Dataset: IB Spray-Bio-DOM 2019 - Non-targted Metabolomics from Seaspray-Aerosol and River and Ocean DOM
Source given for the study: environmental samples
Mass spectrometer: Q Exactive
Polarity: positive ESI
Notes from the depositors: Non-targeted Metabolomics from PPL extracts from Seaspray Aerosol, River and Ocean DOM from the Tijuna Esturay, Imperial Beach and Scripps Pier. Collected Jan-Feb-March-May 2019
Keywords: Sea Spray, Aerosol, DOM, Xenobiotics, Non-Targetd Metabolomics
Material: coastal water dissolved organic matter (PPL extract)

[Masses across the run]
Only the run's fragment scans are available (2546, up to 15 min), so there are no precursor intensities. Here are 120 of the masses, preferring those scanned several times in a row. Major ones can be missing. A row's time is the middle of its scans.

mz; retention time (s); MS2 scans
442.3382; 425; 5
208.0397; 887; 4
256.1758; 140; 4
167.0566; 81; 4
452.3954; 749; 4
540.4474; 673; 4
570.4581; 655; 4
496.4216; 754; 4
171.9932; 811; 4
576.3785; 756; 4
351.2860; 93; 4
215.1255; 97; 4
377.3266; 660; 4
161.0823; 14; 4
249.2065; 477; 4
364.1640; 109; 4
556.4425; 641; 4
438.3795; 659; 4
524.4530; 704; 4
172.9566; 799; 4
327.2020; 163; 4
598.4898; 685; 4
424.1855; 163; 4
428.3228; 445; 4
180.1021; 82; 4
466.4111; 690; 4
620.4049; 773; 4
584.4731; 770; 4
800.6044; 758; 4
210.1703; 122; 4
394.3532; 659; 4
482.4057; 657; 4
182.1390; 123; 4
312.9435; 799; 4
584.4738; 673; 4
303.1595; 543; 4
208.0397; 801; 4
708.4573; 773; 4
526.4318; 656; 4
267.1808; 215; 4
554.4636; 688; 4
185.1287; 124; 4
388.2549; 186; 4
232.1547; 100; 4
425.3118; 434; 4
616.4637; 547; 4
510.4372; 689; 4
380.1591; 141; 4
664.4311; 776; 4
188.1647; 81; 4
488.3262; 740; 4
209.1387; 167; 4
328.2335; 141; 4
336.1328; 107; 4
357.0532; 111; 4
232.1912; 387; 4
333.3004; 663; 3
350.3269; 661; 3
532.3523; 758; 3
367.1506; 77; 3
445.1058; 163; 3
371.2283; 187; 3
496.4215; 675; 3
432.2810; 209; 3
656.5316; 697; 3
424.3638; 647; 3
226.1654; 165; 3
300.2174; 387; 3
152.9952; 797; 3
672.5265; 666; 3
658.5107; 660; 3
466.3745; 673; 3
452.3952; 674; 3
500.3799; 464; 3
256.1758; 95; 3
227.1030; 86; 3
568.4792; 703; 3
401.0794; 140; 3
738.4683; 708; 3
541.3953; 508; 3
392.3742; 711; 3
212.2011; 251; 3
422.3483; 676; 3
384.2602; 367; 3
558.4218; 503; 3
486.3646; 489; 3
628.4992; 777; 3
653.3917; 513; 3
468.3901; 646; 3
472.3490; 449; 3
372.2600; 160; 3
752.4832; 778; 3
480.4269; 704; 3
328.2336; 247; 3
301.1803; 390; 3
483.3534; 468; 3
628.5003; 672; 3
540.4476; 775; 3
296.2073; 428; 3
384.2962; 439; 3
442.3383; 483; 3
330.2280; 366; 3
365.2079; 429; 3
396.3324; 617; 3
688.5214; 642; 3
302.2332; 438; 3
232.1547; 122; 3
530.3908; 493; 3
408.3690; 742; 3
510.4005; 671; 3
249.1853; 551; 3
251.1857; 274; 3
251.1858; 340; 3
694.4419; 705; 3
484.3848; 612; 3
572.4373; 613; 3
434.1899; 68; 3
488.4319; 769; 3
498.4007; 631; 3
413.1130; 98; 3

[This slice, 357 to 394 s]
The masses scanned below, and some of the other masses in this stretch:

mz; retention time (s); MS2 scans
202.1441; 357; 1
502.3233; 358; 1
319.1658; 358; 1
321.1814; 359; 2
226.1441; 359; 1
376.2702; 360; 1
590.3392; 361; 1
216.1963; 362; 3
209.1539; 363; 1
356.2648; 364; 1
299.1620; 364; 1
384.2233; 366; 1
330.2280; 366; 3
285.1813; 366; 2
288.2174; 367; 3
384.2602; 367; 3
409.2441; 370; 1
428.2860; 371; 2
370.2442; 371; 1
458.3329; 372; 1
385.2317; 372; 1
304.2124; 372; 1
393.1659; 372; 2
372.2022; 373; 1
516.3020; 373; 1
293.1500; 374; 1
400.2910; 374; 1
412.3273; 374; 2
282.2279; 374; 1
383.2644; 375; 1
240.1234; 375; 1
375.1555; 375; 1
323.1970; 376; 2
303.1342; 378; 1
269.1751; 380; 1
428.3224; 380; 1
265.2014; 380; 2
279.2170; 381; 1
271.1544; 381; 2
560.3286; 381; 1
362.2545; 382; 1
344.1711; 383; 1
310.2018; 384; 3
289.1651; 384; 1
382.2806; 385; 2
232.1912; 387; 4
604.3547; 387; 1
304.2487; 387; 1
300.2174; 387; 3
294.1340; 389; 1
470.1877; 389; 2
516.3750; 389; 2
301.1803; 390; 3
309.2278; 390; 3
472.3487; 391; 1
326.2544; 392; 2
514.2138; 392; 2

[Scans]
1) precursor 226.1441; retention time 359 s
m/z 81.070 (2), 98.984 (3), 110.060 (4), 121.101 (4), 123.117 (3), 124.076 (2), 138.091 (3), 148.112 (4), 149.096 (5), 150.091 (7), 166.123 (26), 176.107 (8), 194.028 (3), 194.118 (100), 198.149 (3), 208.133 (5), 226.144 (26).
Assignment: C12H20NO3+; most likely C12H19NO3 as [M+H]+. No structure assigned.
Annotated peaks:
226.144 precursor
208.133 C12H18NO2+
194.118 C11H16NO2+
176.107 C11H14NO+
166.123 C10H16NO+
150.091 C9H12NO+
149.096 C10H13O+
148.112 C10H14N+
121.101 C9H13+
110.060 C6H8NO+

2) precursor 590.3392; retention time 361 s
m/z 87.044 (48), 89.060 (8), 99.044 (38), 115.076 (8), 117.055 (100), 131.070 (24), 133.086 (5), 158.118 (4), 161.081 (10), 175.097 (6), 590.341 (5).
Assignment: C25H52NO14+; most likely C25H48O14 as [M+NH4]+. No structure assigned. Likely class: Carboxylic acids and derivatives.
Candidates for C25H48O14 [M+NH4]+, with the chance of each:
COC(=O)CCOCCOCCOCCOCCOCCOCCOCCOCCOCCOCCC(=O)O, p=0.26
CC(=O)OCCOCCOCCOCCOCCOCCOCCOCCOCCOCCOCCC(=O)O, p=0.05
COC(=O)CCOCCOCCOCCOCCOCCOCCOCCOCCOCCOCC(=O)OC, p=0.03
something else, p=0.66
Annotated peaks:
590.341 precursor
175.097 C8H15O4+
161.081 C7H13O4+
158.118 C8H16NO2+
131.070 C6H11O3+
117.055 C5H9O3+
115.076 C6H11O2+
99.044 C5H7O2+
89.060 C4H9O2+
87.044 C4H7O2+

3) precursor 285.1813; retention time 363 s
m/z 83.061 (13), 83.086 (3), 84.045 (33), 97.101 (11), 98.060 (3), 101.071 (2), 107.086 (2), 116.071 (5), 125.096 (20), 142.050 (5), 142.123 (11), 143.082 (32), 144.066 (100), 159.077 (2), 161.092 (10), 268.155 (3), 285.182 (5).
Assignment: C14H25N2O4+; most likely C14H24N2O4 as [M+H]+. No structure assigned.
Candidates, with the chance of each:
CCCCCC=CC(=O)NC(CCC(N)=O)C(=O)OC as [M+H]+ (in silico), p=0.15
CCCCCC(O)CC(=O)NC(CCC(N)=O)C(=O)OC as [M+H-H2O]+ (in silico), p=0.05
something else, p=0.80
Annotated peaks:
285.182 precursor
161.092 C6H13N2O3+
144.066 C6H10NO3+
143.082 C6H11N2O2+
142.123 C8H16NO+
142.050 C6H8NO3+
125.096 C8H13O+
116.071 C5H10NO2+
97.101 C7H13+
84.045 C4H6NO+
83.061 C4H7N2+

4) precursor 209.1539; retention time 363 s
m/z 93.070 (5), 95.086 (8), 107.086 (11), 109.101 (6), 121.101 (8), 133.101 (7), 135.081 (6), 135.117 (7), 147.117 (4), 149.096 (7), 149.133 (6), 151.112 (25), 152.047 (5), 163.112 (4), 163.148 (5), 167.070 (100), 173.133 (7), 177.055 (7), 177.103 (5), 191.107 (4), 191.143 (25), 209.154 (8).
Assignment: The ion is C13H21O2+. Much of the strong signal is not assigned to this ion.

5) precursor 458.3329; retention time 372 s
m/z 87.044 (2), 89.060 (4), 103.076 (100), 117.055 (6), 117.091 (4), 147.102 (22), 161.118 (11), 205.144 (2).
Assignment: C21H48NO9+; most likely C21H44O9 as [M+NH4]+. No structure assigned.
Annotated peaks:
161.118 C8H17O3+
147.102 C7H15O3+
117.055 C5H9O3+
103.076 C5H11O2+
89.060 C4H9O2+

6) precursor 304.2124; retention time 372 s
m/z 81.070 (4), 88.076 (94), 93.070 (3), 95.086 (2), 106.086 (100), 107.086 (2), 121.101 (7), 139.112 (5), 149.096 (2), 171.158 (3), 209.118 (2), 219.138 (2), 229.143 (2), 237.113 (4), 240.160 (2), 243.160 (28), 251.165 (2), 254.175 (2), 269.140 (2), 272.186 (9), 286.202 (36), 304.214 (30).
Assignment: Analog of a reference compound (O=C(CCCCCCCCCO)N(CCO)CCO); mass difference +27.9949, +CO. So [M+H]+ of C15H29NO5. The link is tentative.
Annotated peaks:
304.214 precursor
286.202 C15H28NO4+
243.160 C13H23O4+
139.112 C9H15O+
107.086 C8H11+
106.086 C4H12NO2+
95.086 C7H11+
93.070 C7H9+
88.076 C4H10NO+
81.070 C6H9+

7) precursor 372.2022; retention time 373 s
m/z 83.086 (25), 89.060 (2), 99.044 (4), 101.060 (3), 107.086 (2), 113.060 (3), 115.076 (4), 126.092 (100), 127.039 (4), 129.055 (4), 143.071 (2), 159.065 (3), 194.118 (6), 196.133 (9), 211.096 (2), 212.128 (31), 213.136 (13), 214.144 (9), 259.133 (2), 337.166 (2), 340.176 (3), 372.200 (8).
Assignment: Tentative composition C18H30NO7+.
Annotated peaks:
372.200 precursor
214.144 C11H20NO3+
212.128 C11H18NO3+
196.133 C11H18NO2+
194.118 C11H16NO2+
126.092 C7H12NO+
115.076 C6H11O2+
99.044 C5H7O2+
83.086 C6H11+

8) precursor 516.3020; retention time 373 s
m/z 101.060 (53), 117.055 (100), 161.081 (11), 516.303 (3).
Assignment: C22H46NO12+; most likely C22H42O12 as [M+NH4]+. No structure assigned.
Candidates for C22H42O12 [M+NH4]+, with the chance of each:
CCOC(=O)CCOCCOCCOCCOCCOCCOCCOCCOCC(=O)OC, p=0.06
COC(=O)COCCOCCOCCOCCOCCOCCOCCOCCOCC(C)=O (in silico), p=0.05
COC(=O)CCCOCCOCCOCCOCCOCCOCCOCCOCC(=O)OC (in silico), p=0.03
something else, p=0.86
Annotated peaks:
516.303 precursor
161.081 C7H13O4+
117.055 C5H9O3+
101.060 C5H9O2+

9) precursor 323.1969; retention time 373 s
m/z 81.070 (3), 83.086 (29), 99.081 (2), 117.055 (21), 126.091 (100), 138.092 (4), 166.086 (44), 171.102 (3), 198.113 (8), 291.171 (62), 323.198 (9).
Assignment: The ion is C17H27N2O4+.
Annotated peaks:
323.198 precursor
291.171 C16H23N2O3+
198.113 C10H16NO3+
166.086 C9H12NO2+
138.092 C8H12NO+
126.091 C7H12NO+
117.055 C5H9O3+
83.086 C6H11+

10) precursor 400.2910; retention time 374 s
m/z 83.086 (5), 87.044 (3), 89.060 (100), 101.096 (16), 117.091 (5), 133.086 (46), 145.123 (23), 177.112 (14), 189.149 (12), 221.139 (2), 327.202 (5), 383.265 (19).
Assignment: Likely CCCCOCCOCCOCCOCCOCCOCCOCCO (C18H38O8, [M+NH4]+).
Candidates for C18H38O8 [M+NH4]+, with the chance of each:
CCCCOCCOCCOCCOCCOCCOCCOCCO, p=0.72
something else, p=0.28
Annotated peaks:
383.265 C18H39O8+
327.202 C14H31O8+ (*OCCOCCOCCOCCOCCOCCOCCO)
189.149 C10H21O3+ (*CCOCCOCCOCCCC)
177.112 C8H17O4+ (*CCOCCOCCOCCO)
145.123 C8H17O2+ (*CCOCCOCCCC)
117.091 C6H13O2+ (*OCCOCCCC)
101.096 C6H13O+ (*CCOCCCC)
89.060 C4H9O2+ (*CCOCCO)
83.086 C6H11+

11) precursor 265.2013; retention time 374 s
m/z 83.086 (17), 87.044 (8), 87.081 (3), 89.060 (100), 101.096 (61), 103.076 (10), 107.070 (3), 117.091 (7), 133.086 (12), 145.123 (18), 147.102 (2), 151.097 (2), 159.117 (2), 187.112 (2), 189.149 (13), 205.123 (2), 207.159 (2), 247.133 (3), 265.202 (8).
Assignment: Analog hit: Tetraethyleneglycol monobutyl ether | CCCCOCCOCCOCCOCCO | [M+H]+ | delta +14.0157 | +CH2. Likely C13H28O5, observed as [M+H]+. The formula is firmer than the structure.
Annotated peaks:
265.202 precursor
207.159 C10H23O4+
151.097 C6H15O4+
147.102 C7H15O3+
145.123 C8H17O2+
117.091 C6H13O2+
107.070 C4H11O3+
103.076 C5H11O2+
101.096 C6H13O+
89.060 C4H9O2+
87.081 C5H11O+
87.044 C4H7O2+
83.086 C6H11+

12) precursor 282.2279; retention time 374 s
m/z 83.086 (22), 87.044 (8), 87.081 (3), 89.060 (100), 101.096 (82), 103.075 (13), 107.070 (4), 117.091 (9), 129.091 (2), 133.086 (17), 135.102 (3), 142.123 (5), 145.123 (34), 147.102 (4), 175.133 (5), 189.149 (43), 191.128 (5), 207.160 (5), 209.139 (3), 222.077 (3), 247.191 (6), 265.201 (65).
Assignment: C13H32NO5+; most likely C13H28O5 as [M+NH4]+. No structure assigned.
Candidates for C13H28O5 [M+NH4]+, with the chance of each:
1-[2-[2-(2-butoxyethoxy)ethoxy]ethoxy]propan-2-ol, CCCCOCCOCCOCCOCC(C)O, p=0.18
3-[2-[2-(2-butoxyethoxy)ethoxy]ethoxy]propan-1-ol, CCCCOCCOCCOCCOCCCO (in silico), p=0.05
something else, p=0.77
Annotated peaks:
265.201 C13H29O5+
247.191 C13H27O4+
207.160 C10H23O4+
189.149 C10H21O3+
147.102 C7H15O3+
145.123 C8H17O2+
117.091 C6H13O2+
103.075 C5H11O2+
101.096 C6H13O+
89.060 C4H9O2+
87.044 C4H7O2+
83.086 C6H11+

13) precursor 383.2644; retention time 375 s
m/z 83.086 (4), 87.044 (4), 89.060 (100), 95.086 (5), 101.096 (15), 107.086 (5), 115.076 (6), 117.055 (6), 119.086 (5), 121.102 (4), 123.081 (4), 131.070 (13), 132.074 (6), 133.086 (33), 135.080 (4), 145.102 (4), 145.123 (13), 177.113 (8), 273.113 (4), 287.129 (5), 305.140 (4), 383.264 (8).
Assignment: Comes out with scan 10, and together they fit one molecule, C18H38O8, as [M+NH4]+ there and [M+H]+ here. That would make the ion C18H39O8+.
Candidates for C18H38O8 [M+H]+, with the chance of each:
CCCCOCCOCCOCCOCCOCCOCCOCCO, p=0.17
something else, p=0.83
Annotated peaks:
383.264 precursor
177.113 C8H17O4+
145.123 C8H17O2+
145.102 C11H13+
135.080 C9H11O+
131.070 C6H11O3+
123.081 C8H11O+
121.102 C9H13+
119.086 C9H11+
117.055 C5H9O3+
115.076 C6H11O2+
107.086 C8H11+
101.096 C6H13O+
95.086 C7H11+
89.060 C4H9O2+
87.044 C4H7O2+
83.086 C6H11+

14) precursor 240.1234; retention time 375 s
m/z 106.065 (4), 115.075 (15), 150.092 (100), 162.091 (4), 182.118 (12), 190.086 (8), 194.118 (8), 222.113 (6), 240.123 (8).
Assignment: C12H18NO4+; most likely C12H17NO4 as [M+H]+. No structure assigned.
Annotated peaks:
240.123 precursor
222.113 C12H16NO3+
194.118 C11H16NO2+
190.086 C11H12NO2+
182.118 C10H16NO2+
162.091 C10H12NO+
150.092 C9H12NO+
115.075 C6H11O2+

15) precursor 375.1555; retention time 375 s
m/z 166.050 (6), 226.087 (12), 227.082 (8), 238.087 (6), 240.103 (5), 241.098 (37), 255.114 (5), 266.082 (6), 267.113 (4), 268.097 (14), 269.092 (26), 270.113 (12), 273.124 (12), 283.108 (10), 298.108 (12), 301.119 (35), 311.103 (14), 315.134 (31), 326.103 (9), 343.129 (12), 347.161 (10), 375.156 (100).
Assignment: C19H23N2O6+; most likely C19H22N2O6 as [M+H]+. No structure assigned.
Annotated peaks:
375.156 precursor
347.161 C18H23N2O5+
343.129 C18H19N2O5+
326.103 C18H16NO5+
315.134 C17H19N2O4+
311.103 C17H15N2O4+
301.119 C16H17N2O4+
298.108 C17H16NO4+
283.108 C16H15N2O3+
273.124 C15H17N2O3+
270.113 C16H16NO3+
269.092 C15H13N2O3+
268.097 C16H14NO3+
267.113 C16H15N2O2+
266.082 C16H12NO3+
255.114 C15H15N2O2+
241.098 C14H13N2O2+
240.103 C15H14NO2+
238.087 C15H12NO2+
227.082 C13H11N2O2+
226.087 C14H12NO2+
166.050 C8H8NO3+

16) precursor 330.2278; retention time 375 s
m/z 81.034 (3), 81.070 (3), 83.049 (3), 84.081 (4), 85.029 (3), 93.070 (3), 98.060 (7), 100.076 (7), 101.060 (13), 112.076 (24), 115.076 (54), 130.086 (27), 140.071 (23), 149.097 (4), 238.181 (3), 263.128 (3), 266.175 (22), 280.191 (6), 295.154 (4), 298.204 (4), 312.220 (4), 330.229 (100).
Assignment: The ion is C17H32NO5+.
Annotated peaks:
330.229 precursor
280.191 C16H26NO3+
266.175 C15H24NO3+
238.181 C14H24NO2+
149.097 C10H13O+
140.071 C7H10NO2+
130.086 C6H12NO2+
115.076 C6H11O2+
112.076 C6H10NO+
101.060 C5H9O2+
100.076 C5H10NO+
98.060 C5H8NO+
93.070 C7H9+
85.029 C4H5O2+
84.081 C5H10N+
83.049 C5H7O+
81.070 C6H9+
81.034 C5H5O+

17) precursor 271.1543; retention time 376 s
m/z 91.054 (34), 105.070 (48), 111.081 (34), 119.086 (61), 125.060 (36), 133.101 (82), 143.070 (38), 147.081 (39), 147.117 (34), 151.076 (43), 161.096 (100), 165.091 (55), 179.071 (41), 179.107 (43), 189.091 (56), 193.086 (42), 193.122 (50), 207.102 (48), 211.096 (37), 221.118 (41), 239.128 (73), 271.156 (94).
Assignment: C14H23O5+; most likely C14H22O5 as [M+H]+. No structure assigned.
Annotated peaks:
271.156 precursor
239.128 C13H19O4+
221.118 C13H17O3+
211.096 C11H15O4+
207.102 C12H15O3+
193.122 C12H17O2+
193.086 C11H13O3+
189.091 C12H13O2+
179.107 C11H15O2+
165.091 C10H13O2+
161.096 C11H13O+
151.076 C9H11O2+
147.117 C11H15+
147.081 C10H11O+
143.070 C7H11O3+
125.060 C7H9O2+
119.086 C9H11+
111.081 C7H11O+
105.070 C8H9+
91.054 C7H7+

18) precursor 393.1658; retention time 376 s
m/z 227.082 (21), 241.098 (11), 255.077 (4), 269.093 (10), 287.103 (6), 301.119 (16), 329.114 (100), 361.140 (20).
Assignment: C19H25N2O7+; most likely C19H24N2O7 as [M+H]+. No structure assigned.
Annotated peaks:
361.140 C18H21N2O6+
329.114 C17H17N2O5+
301.119 C16H17N2O4+
287.103 C15H15N2O4+
241.098 C14H13N2O2+
227.082 C13H11N2O2+

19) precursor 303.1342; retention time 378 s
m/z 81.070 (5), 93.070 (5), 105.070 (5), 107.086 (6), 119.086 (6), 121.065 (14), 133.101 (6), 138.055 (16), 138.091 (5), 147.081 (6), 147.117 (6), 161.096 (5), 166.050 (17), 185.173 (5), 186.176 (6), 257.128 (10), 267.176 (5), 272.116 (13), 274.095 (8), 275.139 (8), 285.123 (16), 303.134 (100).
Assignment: The ion is C16H19N2O4+.
Annotated peaks:
303.134 precursor
275.139 C15H19N2O3+
274.095 C14H14N2O4+•
272.116 C15H16N2O3+•
257.128 C15H17N2O2+
166.050 C8H8NO3+
161.096 C11H13O+
147.117 C11H15+
147.081 C10H11O+
138.091 C8H12NO+
138.055 C7H8NO2+
121.065 C8H9O+
119.086 C9H11+
107.086 C8H11+
105.070 C8H9+
93.070 C7H9+
81.070 C6H9+

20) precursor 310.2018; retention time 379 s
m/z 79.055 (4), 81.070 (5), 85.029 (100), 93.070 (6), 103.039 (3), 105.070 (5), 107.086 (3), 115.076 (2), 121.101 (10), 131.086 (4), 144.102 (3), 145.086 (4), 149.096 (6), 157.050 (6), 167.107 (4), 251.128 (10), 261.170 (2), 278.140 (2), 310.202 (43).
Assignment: Level 3: CAR 10:3 | C17H27NO4 | [M+H]+.
Annotated peaks:
310.202 precursor
251.128 C14H19O4+
167.107 C10H15O2+
157.050 C7H9O4+
149.096 C10H13O+
145.086 C7H13O3+
131.086 C10H11+
121.101 C9H13+
105.070 C8H9+
93.070 C7H9+
85.029 C4H5O2+
81.070 C6H9+

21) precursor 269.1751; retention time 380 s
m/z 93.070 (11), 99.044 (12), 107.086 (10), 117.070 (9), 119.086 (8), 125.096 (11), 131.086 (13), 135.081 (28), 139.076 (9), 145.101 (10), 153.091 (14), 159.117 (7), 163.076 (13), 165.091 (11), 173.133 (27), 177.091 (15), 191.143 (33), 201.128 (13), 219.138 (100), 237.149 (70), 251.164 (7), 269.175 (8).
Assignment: C15H25O4+; most likely C15H24O4 as [M+H]+. No structure assigned.
Annotated peaks:
269.175 precursor
251.164 C15H23O3+
237.149 C14H21O3+
219.138 C14H19O2+
201.128 C14H17O+
191.143 C13H19O+
173.133 C13H17+
165.091 C10H13O2+
159.117 C12H15+
153.091 C9H13O2+
145.101 C11H13+
139.076 C8H11O2+
135.081 C9H11O+
131.086 C10H11+
125.096 C8H13O+
119.086 C9H11+
117.070 C9H9+
107.086 C8H11+
99.044 C5H7O2+
93.070 C7H9+

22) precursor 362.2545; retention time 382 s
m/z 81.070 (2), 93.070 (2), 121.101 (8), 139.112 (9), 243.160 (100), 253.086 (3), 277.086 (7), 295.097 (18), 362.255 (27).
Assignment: Tentative composition C18H36NO6+. This ion alone may not settle the call.
Annotated peaks:
362.255 precursor
243.160 C13H23O4+
139.112 C9H15O+
121.101 C9H13+

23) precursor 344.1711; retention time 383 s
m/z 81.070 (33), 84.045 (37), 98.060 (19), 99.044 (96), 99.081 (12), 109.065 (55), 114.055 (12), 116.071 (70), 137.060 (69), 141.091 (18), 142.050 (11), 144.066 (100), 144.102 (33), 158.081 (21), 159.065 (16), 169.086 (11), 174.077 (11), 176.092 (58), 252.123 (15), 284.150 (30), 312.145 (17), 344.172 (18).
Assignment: C16H26NO7+; most likely C16H25NO7 as [M+H]+. No structure assigned.
Annotated peaks:
344.172 precursor
312.145 C15H22NO6+
284.150 C14H22NO5+
252.123 C13H18NO4+
176.092 C7H14NO4+
174.077 C7H12NO4+
169.086 C9H13O3+
159.065 C7H11O4+
158.081 C7H12NO3+
144.102 C7H14NO2+
144.066 C6H10NO3+
142.050 C6H8NO3+
141.091 C8H13O2+
137.060 C8H9O2+
116.071 C5H10NO2+
114.055 C5H8NO2+
109.065 C7H9O+
99.081 C6H11O+
99.044 C5H7O2+
98.060 C5H8NO+
84.045 C4H6NO+
81.070 C6H9+

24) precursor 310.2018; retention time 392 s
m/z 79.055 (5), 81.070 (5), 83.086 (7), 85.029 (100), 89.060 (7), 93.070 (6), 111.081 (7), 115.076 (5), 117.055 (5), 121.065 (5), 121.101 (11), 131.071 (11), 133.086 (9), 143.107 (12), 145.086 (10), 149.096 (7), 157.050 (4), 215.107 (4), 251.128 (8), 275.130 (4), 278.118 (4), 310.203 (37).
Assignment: Lipid: CAR 10:3 (C17H27NO4, [M+H]+).
Annotated peaks:
310.203 precursor
251.128 C14H19O4+
157.050 C7H9O4+
149.096 C10H13O+
145.086 C7H13O3+
143.107 C8H15O2+
131.071 C6H11O3+
121.101 C9H13+
121.065 C8H9O+
117.055 C5H9O3+
115.076 C6H11O2+
111.081 C7H11O+
93.070 C7H9+
85.029 C4H5O2+
83.086 C6H11+
81.070 C6H9+
79.055 C6H7+

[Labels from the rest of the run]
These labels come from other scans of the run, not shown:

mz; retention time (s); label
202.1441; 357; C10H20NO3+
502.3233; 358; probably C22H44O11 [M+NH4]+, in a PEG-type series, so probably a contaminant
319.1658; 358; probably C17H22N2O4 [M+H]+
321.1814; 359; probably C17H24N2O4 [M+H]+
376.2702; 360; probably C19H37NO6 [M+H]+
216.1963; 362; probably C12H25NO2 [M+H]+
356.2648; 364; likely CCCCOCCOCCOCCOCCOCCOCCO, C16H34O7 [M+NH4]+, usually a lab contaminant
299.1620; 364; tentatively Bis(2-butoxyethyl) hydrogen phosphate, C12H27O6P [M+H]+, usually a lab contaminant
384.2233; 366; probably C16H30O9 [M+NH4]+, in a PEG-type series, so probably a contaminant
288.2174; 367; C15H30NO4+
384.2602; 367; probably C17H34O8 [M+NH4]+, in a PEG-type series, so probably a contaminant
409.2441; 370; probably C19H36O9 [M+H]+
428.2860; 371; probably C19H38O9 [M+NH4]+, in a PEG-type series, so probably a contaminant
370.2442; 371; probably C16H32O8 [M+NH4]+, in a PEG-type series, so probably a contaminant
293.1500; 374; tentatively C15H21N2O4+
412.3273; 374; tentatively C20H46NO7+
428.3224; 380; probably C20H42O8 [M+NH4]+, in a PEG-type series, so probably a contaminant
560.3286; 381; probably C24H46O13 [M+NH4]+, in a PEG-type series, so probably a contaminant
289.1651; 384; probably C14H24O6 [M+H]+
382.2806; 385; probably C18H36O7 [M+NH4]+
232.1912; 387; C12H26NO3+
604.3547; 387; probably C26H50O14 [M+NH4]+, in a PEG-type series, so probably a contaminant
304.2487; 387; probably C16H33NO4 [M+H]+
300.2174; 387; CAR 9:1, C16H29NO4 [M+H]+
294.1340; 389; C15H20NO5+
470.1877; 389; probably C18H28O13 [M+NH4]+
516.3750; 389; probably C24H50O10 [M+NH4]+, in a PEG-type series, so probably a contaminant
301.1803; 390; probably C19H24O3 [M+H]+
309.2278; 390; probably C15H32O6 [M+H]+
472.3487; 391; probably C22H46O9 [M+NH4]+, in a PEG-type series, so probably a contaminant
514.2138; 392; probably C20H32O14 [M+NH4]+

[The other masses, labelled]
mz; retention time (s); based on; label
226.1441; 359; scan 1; probably C12H19NO3 [M+H]+
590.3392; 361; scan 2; probably C25H48O14 [M+NH4]+, in a PEG-type series, so probably a contaminant
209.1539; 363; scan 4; probably C13H21O2+ (the spectrum may be mixed)
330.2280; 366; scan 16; C17H32NO5+
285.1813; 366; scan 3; probably C14H24N2O4 [M+H]+
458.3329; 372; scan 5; probably C21H44O9 [M+NH4]+
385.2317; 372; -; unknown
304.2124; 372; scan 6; probably C15H29NO5 [M+H]+
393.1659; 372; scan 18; probably C19H24N2O7 [M+H]+
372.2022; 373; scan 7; tentatively C18H30NO7+
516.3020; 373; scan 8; probably C22H42O12 [M+NH4]+, in a PEG-type series, so probably a contaminant
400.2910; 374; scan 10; likely CCCCOCCOCCOCCOCCOCCOCCOCCO, C18H38O8 [M+NH4]+, usually a lab contaminant
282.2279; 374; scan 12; probably C13H28O5 [M+NH4]+
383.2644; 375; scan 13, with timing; probably [M+H]+ of the molecule that gives 400.2910 (likely CCCCOCCOCCOCCOCCOCCOCCOCCO), usually a lab contaminant
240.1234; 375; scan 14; probably C12H17NO4 [M+H]+
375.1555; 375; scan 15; probably C19H22N2O6 [M+H]+
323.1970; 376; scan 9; C17H27N2O4+
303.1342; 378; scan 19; C16H19N2O4+
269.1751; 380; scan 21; probably C15H24O4 [M+H]+
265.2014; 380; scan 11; probably C13H28O5 [M+H]+
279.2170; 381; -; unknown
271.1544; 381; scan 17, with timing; probably [M+H-H2O]+ of the molecule that gives 289.1651 (C14H24O6)
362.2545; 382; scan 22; tentatively C18H36NO6+
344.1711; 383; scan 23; probably C16H25NO7 [M+H]+
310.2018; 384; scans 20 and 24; CAR 10:3, C17H27NO4 [M+H]+
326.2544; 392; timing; probably [M+NH4]+ of the molecule that gives 309.2278 (C15H32O6)

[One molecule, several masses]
- At 374 s, 2 masses probably come from one molecule, likely CCCCOCCOCCOCCOCCOCCOCCOCCO (C18H38O8), usually a lab contaminant: 400.2910 [M+NH4]+ and 383.2644 [M+H]+.
- At 384 s, 2 masses probably come from one molecule, C14H24O6: 289.1651 [M+H]+ and 271.1544 [M+H-H2O]+.
- At 390 s, 2 masses probably come from one molecule, C15H32O6: 309.2278 [M+H]+ and 326.2544 [M+NH4]+.